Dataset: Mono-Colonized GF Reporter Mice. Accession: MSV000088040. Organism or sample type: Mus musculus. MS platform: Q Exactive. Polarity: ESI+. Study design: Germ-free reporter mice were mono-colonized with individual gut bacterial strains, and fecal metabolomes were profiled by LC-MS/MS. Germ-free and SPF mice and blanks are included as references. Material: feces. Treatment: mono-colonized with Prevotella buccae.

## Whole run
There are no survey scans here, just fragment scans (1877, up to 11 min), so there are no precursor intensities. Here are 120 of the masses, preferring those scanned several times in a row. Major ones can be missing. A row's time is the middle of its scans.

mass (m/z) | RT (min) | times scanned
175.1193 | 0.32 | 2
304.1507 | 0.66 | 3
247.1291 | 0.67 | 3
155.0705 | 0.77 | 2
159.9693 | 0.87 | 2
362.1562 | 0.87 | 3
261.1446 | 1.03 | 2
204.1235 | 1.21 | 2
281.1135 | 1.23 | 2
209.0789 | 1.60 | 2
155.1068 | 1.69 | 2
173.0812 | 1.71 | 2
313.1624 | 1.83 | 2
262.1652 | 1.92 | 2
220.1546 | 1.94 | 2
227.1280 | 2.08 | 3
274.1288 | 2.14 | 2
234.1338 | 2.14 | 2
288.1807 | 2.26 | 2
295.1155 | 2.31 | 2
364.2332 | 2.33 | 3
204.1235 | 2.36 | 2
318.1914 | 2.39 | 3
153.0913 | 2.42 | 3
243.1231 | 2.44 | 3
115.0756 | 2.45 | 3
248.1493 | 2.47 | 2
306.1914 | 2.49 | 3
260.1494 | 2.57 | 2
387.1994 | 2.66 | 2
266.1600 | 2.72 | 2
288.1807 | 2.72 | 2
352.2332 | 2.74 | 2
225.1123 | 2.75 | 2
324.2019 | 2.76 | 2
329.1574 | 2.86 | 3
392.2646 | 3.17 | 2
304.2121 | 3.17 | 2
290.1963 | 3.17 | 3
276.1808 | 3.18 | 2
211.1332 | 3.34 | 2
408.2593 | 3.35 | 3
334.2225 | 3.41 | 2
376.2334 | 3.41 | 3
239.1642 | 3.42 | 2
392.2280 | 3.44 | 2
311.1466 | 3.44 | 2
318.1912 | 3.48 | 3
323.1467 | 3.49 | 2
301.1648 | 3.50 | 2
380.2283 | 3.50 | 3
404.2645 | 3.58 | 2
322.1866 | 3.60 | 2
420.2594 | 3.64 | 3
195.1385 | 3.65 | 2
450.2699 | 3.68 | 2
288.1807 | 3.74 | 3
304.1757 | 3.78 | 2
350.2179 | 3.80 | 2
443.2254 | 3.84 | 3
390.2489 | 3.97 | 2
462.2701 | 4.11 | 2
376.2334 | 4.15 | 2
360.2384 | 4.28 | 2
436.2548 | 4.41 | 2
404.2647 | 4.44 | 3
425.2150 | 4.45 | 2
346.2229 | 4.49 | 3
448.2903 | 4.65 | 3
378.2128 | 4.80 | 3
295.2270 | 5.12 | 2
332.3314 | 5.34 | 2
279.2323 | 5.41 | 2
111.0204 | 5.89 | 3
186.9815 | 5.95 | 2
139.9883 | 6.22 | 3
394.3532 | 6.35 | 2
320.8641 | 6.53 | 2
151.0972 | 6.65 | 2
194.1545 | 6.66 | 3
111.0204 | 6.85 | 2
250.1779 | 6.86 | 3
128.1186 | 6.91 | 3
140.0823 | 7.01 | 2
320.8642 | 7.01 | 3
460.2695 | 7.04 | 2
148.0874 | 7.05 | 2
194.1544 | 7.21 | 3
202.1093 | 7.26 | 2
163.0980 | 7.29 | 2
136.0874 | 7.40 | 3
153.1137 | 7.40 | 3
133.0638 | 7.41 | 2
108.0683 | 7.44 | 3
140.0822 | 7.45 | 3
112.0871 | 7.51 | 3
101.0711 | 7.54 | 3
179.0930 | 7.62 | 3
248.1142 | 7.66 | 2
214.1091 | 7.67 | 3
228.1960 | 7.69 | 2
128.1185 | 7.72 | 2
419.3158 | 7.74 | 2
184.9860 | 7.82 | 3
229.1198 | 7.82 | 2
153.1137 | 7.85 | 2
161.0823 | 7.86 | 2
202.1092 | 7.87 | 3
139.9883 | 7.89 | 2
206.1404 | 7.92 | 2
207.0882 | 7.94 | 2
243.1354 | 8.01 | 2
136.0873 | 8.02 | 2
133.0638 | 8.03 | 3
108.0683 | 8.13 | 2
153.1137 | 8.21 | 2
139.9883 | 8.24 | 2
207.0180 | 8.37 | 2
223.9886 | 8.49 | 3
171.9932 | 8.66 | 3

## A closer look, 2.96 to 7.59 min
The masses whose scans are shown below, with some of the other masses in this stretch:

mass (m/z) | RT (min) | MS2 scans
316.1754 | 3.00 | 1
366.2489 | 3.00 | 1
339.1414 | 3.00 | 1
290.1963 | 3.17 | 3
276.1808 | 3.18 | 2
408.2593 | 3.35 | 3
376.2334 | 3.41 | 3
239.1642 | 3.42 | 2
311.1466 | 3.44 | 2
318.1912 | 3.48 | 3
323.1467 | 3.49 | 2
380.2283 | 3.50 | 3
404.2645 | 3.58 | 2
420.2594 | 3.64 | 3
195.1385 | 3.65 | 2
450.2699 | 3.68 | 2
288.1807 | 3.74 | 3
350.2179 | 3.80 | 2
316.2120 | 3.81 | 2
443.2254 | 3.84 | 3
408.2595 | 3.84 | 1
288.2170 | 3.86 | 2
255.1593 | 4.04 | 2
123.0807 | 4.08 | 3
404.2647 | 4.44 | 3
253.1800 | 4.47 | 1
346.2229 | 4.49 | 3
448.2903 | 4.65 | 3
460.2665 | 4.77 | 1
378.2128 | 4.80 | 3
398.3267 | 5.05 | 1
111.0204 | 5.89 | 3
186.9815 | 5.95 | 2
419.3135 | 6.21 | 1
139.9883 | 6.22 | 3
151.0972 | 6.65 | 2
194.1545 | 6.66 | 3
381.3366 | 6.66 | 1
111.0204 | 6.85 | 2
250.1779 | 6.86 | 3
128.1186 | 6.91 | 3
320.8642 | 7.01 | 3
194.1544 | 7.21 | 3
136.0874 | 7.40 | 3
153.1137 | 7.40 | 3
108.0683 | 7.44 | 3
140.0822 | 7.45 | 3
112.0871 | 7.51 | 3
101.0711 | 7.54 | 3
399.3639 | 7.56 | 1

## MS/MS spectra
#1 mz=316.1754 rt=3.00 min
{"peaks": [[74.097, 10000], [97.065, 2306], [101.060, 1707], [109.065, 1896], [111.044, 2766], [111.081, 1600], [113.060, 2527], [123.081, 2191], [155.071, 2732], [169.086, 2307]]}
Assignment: The ion is C15H26NO6+. (p = 0.93).
Peaks:
  169.086 = C9H13O3+
  155.071 = C8H11O3+
  113.060 = C6H9O2+
  111.081 = C7H11O+
  111.044 = C6H7O2+
  109.065 = C7H9O+
  101.060 = C5H9O2+
  97.065 = C6H9O+

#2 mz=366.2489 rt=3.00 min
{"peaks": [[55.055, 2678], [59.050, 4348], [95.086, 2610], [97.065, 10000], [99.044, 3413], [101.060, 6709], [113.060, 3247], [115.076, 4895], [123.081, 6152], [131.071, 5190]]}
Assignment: Likely formula C17H32O7 ([M+NH4]+, ion C17H36NO7+). (p = 0.91).
Peaks:
  131.071 = C6H11O3+
  115.076 = C6H11O2+
  113.060 = C6H9O2+
  101.060 = C5H9O2+
  99.044 = C5H7O2+
  97.065 = C6H9O+
  95.086 = C7H11+
  59.050 = C3H7O+
  55.055 = C4H7+

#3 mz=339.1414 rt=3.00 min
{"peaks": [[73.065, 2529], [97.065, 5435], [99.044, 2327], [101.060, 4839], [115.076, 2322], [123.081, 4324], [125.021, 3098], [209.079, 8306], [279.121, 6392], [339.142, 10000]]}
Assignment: Likely formula C15H24O7 ([M+Na]+, ion C15H24NaO7+). (p = 0.91).
Peaks:
  339.142 = C15H24NaO7+ precursor
  279.121 = C13H20NaO5+ (loss of C2H4O2)
  209.079 = C9H14NaO4+
  125.021 = C4H6NaO3+
  115.076 = C6H11O2+
  101.060 = C5H9O2+
  99.044 = C5H7O2+
  97.065 = C6H9O+
  73.065 = C4H9O+

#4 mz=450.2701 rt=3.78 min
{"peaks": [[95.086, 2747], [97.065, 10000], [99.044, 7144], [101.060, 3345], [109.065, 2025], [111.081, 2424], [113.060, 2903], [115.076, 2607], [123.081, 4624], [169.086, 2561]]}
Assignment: Likely formula C21H36O9 ([M+NH4]+, ion C21H40NO9+). (p = 0.97).
Peaks:
  169.086 = C9H13O3+
  115.076 = C6H11O2+
  113.060 = C6H9O2+
  111.081 = C7H11O+
  109.065 = C7H9O+
  101.060 = C5H9O2+
  99.044 = C5H7O2+
  97.065 = C6H9O+
  95.086 = C7H11+

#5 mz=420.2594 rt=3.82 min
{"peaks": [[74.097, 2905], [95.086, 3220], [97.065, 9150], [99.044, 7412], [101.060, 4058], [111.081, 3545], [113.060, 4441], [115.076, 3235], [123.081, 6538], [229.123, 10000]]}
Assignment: The ion is C20H38NO8+. (p = 0.95).
Peaks:
  229.123 = C15H17O2+
  115.076 = C6H11O2+
  113.060 = C6H9O2+
  111.081 = C7H11O+
  101.060 = C5H9O2+
  99.044 = C5H7O2+
  97.065 = C6H9O+
  95.086 = C7H11+

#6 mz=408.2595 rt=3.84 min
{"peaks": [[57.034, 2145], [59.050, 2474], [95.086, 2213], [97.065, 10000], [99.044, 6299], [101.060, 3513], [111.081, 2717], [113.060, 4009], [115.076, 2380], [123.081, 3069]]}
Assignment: Likely formula C19H34O8 ([M+NH4]+, ion C19H38NO8+). (p = 0.96).
Peaks:
  115.076 = C6H11O2+
  113.060 = C6H9O2+
  111.081 = C7H11O+
  101.060 = C5H9O2+
  99.044 = C5H7O2+
  97.065 = C6H9O+
  95.086 = C7H11+
  59.050 = C3H7O+
  57.034 = C3H5O+

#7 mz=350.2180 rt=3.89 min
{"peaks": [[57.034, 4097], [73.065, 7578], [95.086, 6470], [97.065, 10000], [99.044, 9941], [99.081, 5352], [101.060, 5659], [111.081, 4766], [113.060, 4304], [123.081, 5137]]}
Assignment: Likely formula C16H28O7 ([M+NH4]+, ion C16H32NO7+). (p = 0.93).
Peaks:
  113.060 = C6H9O2+
  111.081 = C7H11O+
  101.060 = C5H9O2+
  99.081 = C6H11O+
  99.044 = C5H7O2+
  97.065 = C6H9O+
  95.086 = C7H11+
  73.065 = C4H9O+
  57.034 = C3H5O+

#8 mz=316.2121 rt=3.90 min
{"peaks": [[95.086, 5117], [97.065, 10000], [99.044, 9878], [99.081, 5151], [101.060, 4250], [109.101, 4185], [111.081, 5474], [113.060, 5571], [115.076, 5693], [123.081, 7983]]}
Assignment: Likely formula C16H26O5 ([M+NH4]+, ion C16H30NO5+). (p = 0.92).
Peaks:
  115.076 = C6H11O2+
  113.060 = C6H9O2+
  111.081 = C7H11O+
  109.101 = C8H13+
  101.060 = C5H9O2+
  99.081 = C6H11O+
  99.044 = C5H7O2+
  97.065 = C6H9O+
  95.086 = C7H11+

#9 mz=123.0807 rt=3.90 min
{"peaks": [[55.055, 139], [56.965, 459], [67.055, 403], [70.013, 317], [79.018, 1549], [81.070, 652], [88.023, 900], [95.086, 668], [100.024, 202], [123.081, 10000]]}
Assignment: Likely formula C8H10O ([M+H]+, ion C8H11O+). (p = 0.97).
Peaks:
  95.086 = C7H11+ (loss of CO)
  81.070 = C6H9+ (loss of C2H2O)
  79.018 = C5H3O+ (loss of C3H8)
  67.055 = C5H7+ (loss of C3H4O)
  55.055 = C4H7+ (loss of C4H4O)

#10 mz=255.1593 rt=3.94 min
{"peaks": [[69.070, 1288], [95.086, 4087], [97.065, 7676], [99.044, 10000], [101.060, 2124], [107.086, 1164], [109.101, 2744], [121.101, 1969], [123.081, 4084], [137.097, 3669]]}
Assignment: The ion is C14H23O4+. (p = 0.99).
Peaks:
  137.097 = C9H13O+
  109.101 = C8H13+
  107.086 = C8H11+
  101.060 = C5H9O2+
  99.044 = C5H7O2+
  97.065 = C6H9O+
  95.086 = C7H11+
  69.070 = C5H9+

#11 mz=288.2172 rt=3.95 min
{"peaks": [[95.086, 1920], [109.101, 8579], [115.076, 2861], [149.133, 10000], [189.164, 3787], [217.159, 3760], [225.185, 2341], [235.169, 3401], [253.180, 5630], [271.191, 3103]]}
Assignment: The ion is C15H30NO4+. (p = 1.00).
Peaks:
  271.191 = C15H27O4+ (loss of NH3)
  253.180 = C15H25O3+ (loss of H2O + NH3)
  235.169 = C15H23O2+ (loss of 2 H2O + NH3)
  225.185 = C14H25O2+ (loss of CH5NO2)
  217.159 = C15H21O+
  189.164 = C14H21+
  149.133 = C11H17+
  115.076 = C6H11O2+
  109.101 = C8H13+
  95.086 = C7H11+

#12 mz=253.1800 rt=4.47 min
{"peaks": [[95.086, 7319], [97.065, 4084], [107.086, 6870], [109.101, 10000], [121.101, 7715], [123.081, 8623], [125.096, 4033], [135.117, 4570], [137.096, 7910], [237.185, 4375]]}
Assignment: Level 3: related to the [M+H-2H2O]+ ion of 5-hydroxyculmorin, CC1(C)C(O)CCC2(C)C3C(O)CC2(C)C(O)C31, with +H2O2 (+34.0055 Da). That gives C15H25O3+. Treat the relationship as a lead only.
Peaks:
  137.096 = C9H13O+
  135.117 = C10H15+
  125.096 = C8H13O+
  109.101 = C8H13+
  107.086 = C8H11+
  97.065 = C6H9O+
  95.086 = C7H11+

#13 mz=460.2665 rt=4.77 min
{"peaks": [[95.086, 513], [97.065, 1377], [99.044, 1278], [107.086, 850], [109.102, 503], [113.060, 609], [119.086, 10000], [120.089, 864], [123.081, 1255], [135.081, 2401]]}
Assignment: Best formula C25H35N5O2 as [M+Na]+; not identified further.
Peaks:
  135.081 = C9H11O+
  119.086 = C9H11+
  113.060 = C6H9O2+
  109.102 = C8H13+
  107.086 = C8H11+
  99.044 = C5H7O2+
  97.065 = C6H9O+
  95.086 = C7H11+

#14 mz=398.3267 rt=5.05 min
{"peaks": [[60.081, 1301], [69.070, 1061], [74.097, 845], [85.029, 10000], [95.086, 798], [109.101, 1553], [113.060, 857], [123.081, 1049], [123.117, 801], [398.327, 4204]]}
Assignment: The ion is C23H44NO4+. (p = 0.99). Likely class: Fatty Acyls.
Peaks:
  398.327 = C23H44NO4+ precursor
  123.117 = C9H15+
  113.060 = C6H9O2+
  109.101 = C8H13+
  95.086 = C7H11+
  85.029 = C4H5O2+
  74.097 = C4H12N+
  69.070 = C5H9+
  60.081 = C3H10N+

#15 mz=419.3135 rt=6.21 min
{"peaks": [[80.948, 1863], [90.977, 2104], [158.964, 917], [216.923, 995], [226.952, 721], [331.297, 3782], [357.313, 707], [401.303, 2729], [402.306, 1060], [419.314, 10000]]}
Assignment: Likely formula C24H44O4 ([M+Na]+, ion C24H44NaO4+). (p = 0.91).
Peaks:
  419.314 = C24H44NaO4+ precursor
  401.303 = C24H42NaO3+ (loss of H2O)
  357.313 = C23H42NaO+ (loss of CH2O3)
  331.297 = C21H40NaO+ (loss of C3H4O3)

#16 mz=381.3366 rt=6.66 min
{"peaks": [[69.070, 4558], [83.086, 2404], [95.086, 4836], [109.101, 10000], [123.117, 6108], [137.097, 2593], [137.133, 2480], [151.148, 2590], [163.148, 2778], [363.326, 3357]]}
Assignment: The ion is C24H45O3+. (p = 0.94).
Peaks:
  363.326 = C24H43O2+ (loss of H2O)
  163.148 = C12H19+
  151.148 = C11H19+
  137.133 = C10H17+
  137.097 = C9H13O+
  123.117 = C9H15+
  109.101 = C8H13+
  95.086 = C7H11+
  83.086 = C6H11+
  69.070 = C5H9+

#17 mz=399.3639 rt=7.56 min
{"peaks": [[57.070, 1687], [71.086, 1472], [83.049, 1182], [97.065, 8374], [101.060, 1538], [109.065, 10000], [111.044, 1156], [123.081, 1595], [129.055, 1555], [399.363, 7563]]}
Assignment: Likely formula C28H46O ([M+H]+, ion C28H47O+). (p = 0.90). Likely class: Steroids and steroid derivatives.
Peaks:
  399.363 = C28H47O+ precursor
  109.065 = C7H9O+
  97.065 = C6H9O+
  83.049 = C5H7O+
  71.086 = C5H11+
  57.070 = C4H9+

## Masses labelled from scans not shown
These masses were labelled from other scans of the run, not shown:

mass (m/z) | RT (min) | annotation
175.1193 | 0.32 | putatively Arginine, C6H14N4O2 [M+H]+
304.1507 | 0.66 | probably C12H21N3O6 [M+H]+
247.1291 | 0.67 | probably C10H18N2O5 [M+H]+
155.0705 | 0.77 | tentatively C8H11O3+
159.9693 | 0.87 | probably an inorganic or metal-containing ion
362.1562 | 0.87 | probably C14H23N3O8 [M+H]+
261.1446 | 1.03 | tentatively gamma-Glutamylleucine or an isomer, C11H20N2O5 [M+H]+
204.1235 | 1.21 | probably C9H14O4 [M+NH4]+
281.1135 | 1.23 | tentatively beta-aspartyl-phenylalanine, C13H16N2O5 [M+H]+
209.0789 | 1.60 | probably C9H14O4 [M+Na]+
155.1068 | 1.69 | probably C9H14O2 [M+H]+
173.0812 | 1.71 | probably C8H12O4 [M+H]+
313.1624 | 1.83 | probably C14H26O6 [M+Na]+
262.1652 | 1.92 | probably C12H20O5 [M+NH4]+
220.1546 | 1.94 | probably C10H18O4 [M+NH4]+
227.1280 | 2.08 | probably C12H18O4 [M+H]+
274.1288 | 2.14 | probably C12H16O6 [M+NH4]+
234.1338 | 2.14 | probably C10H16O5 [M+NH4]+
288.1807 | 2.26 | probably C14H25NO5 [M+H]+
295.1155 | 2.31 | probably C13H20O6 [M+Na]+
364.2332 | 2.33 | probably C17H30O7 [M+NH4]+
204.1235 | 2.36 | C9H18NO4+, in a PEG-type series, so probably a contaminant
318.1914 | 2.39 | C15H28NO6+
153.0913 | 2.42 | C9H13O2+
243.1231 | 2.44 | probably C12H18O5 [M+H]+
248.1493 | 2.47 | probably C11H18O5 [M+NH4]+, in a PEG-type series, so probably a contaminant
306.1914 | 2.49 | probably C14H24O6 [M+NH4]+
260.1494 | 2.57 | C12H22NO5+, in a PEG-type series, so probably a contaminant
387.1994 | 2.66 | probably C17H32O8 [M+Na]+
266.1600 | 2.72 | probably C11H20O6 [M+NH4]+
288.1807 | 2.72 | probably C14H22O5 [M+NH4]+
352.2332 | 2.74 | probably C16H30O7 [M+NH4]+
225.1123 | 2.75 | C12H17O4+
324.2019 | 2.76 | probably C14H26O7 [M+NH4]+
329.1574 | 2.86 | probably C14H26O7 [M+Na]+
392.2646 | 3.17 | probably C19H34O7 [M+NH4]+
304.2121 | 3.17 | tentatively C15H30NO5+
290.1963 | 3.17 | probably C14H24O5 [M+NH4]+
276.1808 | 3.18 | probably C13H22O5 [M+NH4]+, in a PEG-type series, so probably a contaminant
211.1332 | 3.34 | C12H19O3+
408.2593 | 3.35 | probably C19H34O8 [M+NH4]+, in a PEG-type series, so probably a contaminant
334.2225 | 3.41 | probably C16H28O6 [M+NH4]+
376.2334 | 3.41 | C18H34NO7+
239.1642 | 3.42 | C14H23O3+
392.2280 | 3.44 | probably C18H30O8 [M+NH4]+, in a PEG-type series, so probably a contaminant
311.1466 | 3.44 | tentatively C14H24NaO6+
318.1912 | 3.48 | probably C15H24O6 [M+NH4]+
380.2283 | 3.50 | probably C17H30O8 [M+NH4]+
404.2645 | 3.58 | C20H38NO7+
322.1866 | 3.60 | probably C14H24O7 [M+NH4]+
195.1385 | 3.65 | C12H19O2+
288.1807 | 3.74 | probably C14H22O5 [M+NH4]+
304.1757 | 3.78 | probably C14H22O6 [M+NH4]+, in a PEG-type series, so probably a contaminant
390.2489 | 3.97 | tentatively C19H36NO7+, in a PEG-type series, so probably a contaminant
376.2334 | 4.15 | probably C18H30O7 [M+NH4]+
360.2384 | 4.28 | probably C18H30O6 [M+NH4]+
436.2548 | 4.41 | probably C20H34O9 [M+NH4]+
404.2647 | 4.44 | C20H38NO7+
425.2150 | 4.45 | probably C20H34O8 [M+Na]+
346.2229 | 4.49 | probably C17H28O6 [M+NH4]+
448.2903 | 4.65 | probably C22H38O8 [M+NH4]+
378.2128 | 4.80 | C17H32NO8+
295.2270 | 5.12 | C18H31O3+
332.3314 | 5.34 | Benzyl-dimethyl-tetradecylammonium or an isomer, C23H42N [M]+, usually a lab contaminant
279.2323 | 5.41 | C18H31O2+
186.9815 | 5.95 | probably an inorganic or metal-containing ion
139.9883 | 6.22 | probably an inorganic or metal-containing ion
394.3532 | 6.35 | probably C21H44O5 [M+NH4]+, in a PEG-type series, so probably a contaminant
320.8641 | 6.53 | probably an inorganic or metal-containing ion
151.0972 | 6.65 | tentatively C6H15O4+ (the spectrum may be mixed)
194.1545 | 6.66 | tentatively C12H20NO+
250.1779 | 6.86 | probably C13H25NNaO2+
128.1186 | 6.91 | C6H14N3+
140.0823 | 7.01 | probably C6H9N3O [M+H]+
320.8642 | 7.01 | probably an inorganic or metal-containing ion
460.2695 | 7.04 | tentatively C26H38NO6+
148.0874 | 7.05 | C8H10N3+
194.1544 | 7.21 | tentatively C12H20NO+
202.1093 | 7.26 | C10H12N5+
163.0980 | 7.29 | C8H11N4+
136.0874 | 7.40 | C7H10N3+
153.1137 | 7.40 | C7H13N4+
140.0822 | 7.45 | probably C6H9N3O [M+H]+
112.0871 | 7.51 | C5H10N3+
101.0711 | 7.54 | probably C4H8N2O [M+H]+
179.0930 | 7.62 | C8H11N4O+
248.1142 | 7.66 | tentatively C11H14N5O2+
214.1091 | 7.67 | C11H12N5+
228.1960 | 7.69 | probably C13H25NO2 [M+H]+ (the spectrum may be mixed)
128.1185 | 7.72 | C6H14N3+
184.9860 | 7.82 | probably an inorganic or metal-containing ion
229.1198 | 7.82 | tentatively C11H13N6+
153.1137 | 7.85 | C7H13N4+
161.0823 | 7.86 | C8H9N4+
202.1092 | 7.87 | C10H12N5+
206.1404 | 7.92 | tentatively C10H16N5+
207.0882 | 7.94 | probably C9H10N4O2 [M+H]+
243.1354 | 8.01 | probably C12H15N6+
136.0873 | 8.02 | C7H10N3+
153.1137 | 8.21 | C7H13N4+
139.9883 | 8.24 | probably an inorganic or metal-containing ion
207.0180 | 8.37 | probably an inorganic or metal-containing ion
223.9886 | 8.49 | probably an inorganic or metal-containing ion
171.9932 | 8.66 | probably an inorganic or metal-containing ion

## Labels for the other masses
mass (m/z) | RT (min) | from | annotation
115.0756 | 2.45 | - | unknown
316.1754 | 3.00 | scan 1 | C15H26NO6+
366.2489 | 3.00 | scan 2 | probably C17H32O7 [M+NH4]+
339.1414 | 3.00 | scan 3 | probably C15H24O7 [M+Na]+
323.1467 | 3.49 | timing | probably [M+Na]+ of the molecule that gives 318.1912 (C15H24O6)
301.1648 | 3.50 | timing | probably [M+H]+ of the molecule that gives 318.1912 (C15H24O6)
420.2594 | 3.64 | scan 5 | C20H38NO8+
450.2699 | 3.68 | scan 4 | probably C21H36O9 [M+NH4]+
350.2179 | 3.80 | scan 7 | probably C16H28O7 [M+NH4]+
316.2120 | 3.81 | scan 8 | probably C16H26O5 [M+NH4]+
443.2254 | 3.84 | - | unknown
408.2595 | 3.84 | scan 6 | probably C19H34O8 [M+NH4]+
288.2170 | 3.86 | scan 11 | C15H30NO4+
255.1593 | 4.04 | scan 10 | C14H23O4+
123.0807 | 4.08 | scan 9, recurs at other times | probably C8H10O [M+H]+ (perhaps background, or a peak's tail)
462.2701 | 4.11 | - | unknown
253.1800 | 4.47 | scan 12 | C15H25O3+
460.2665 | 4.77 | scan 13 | probably C25H35N5O2 [M+Na]+
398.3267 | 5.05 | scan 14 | C23H44NO4+
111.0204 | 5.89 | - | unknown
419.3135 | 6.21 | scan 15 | probably C24H44O4 [M+Na]+
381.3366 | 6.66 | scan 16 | C24H45O3+
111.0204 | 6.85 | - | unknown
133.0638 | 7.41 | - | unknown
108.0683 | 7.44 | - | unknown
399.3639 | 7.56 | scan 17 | probably C28H46O [M+H]+
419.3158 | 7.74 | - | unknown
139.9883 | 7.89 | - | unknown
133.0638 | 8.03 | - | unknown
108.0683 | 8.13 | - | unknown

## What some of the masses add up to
- At 3.48 min, 3 masses probably come from one molecule, C15H24O6: 318.1912 [M+NH4]+, 301.1648 [M+H]+ and 323.1467 [M+Na]+.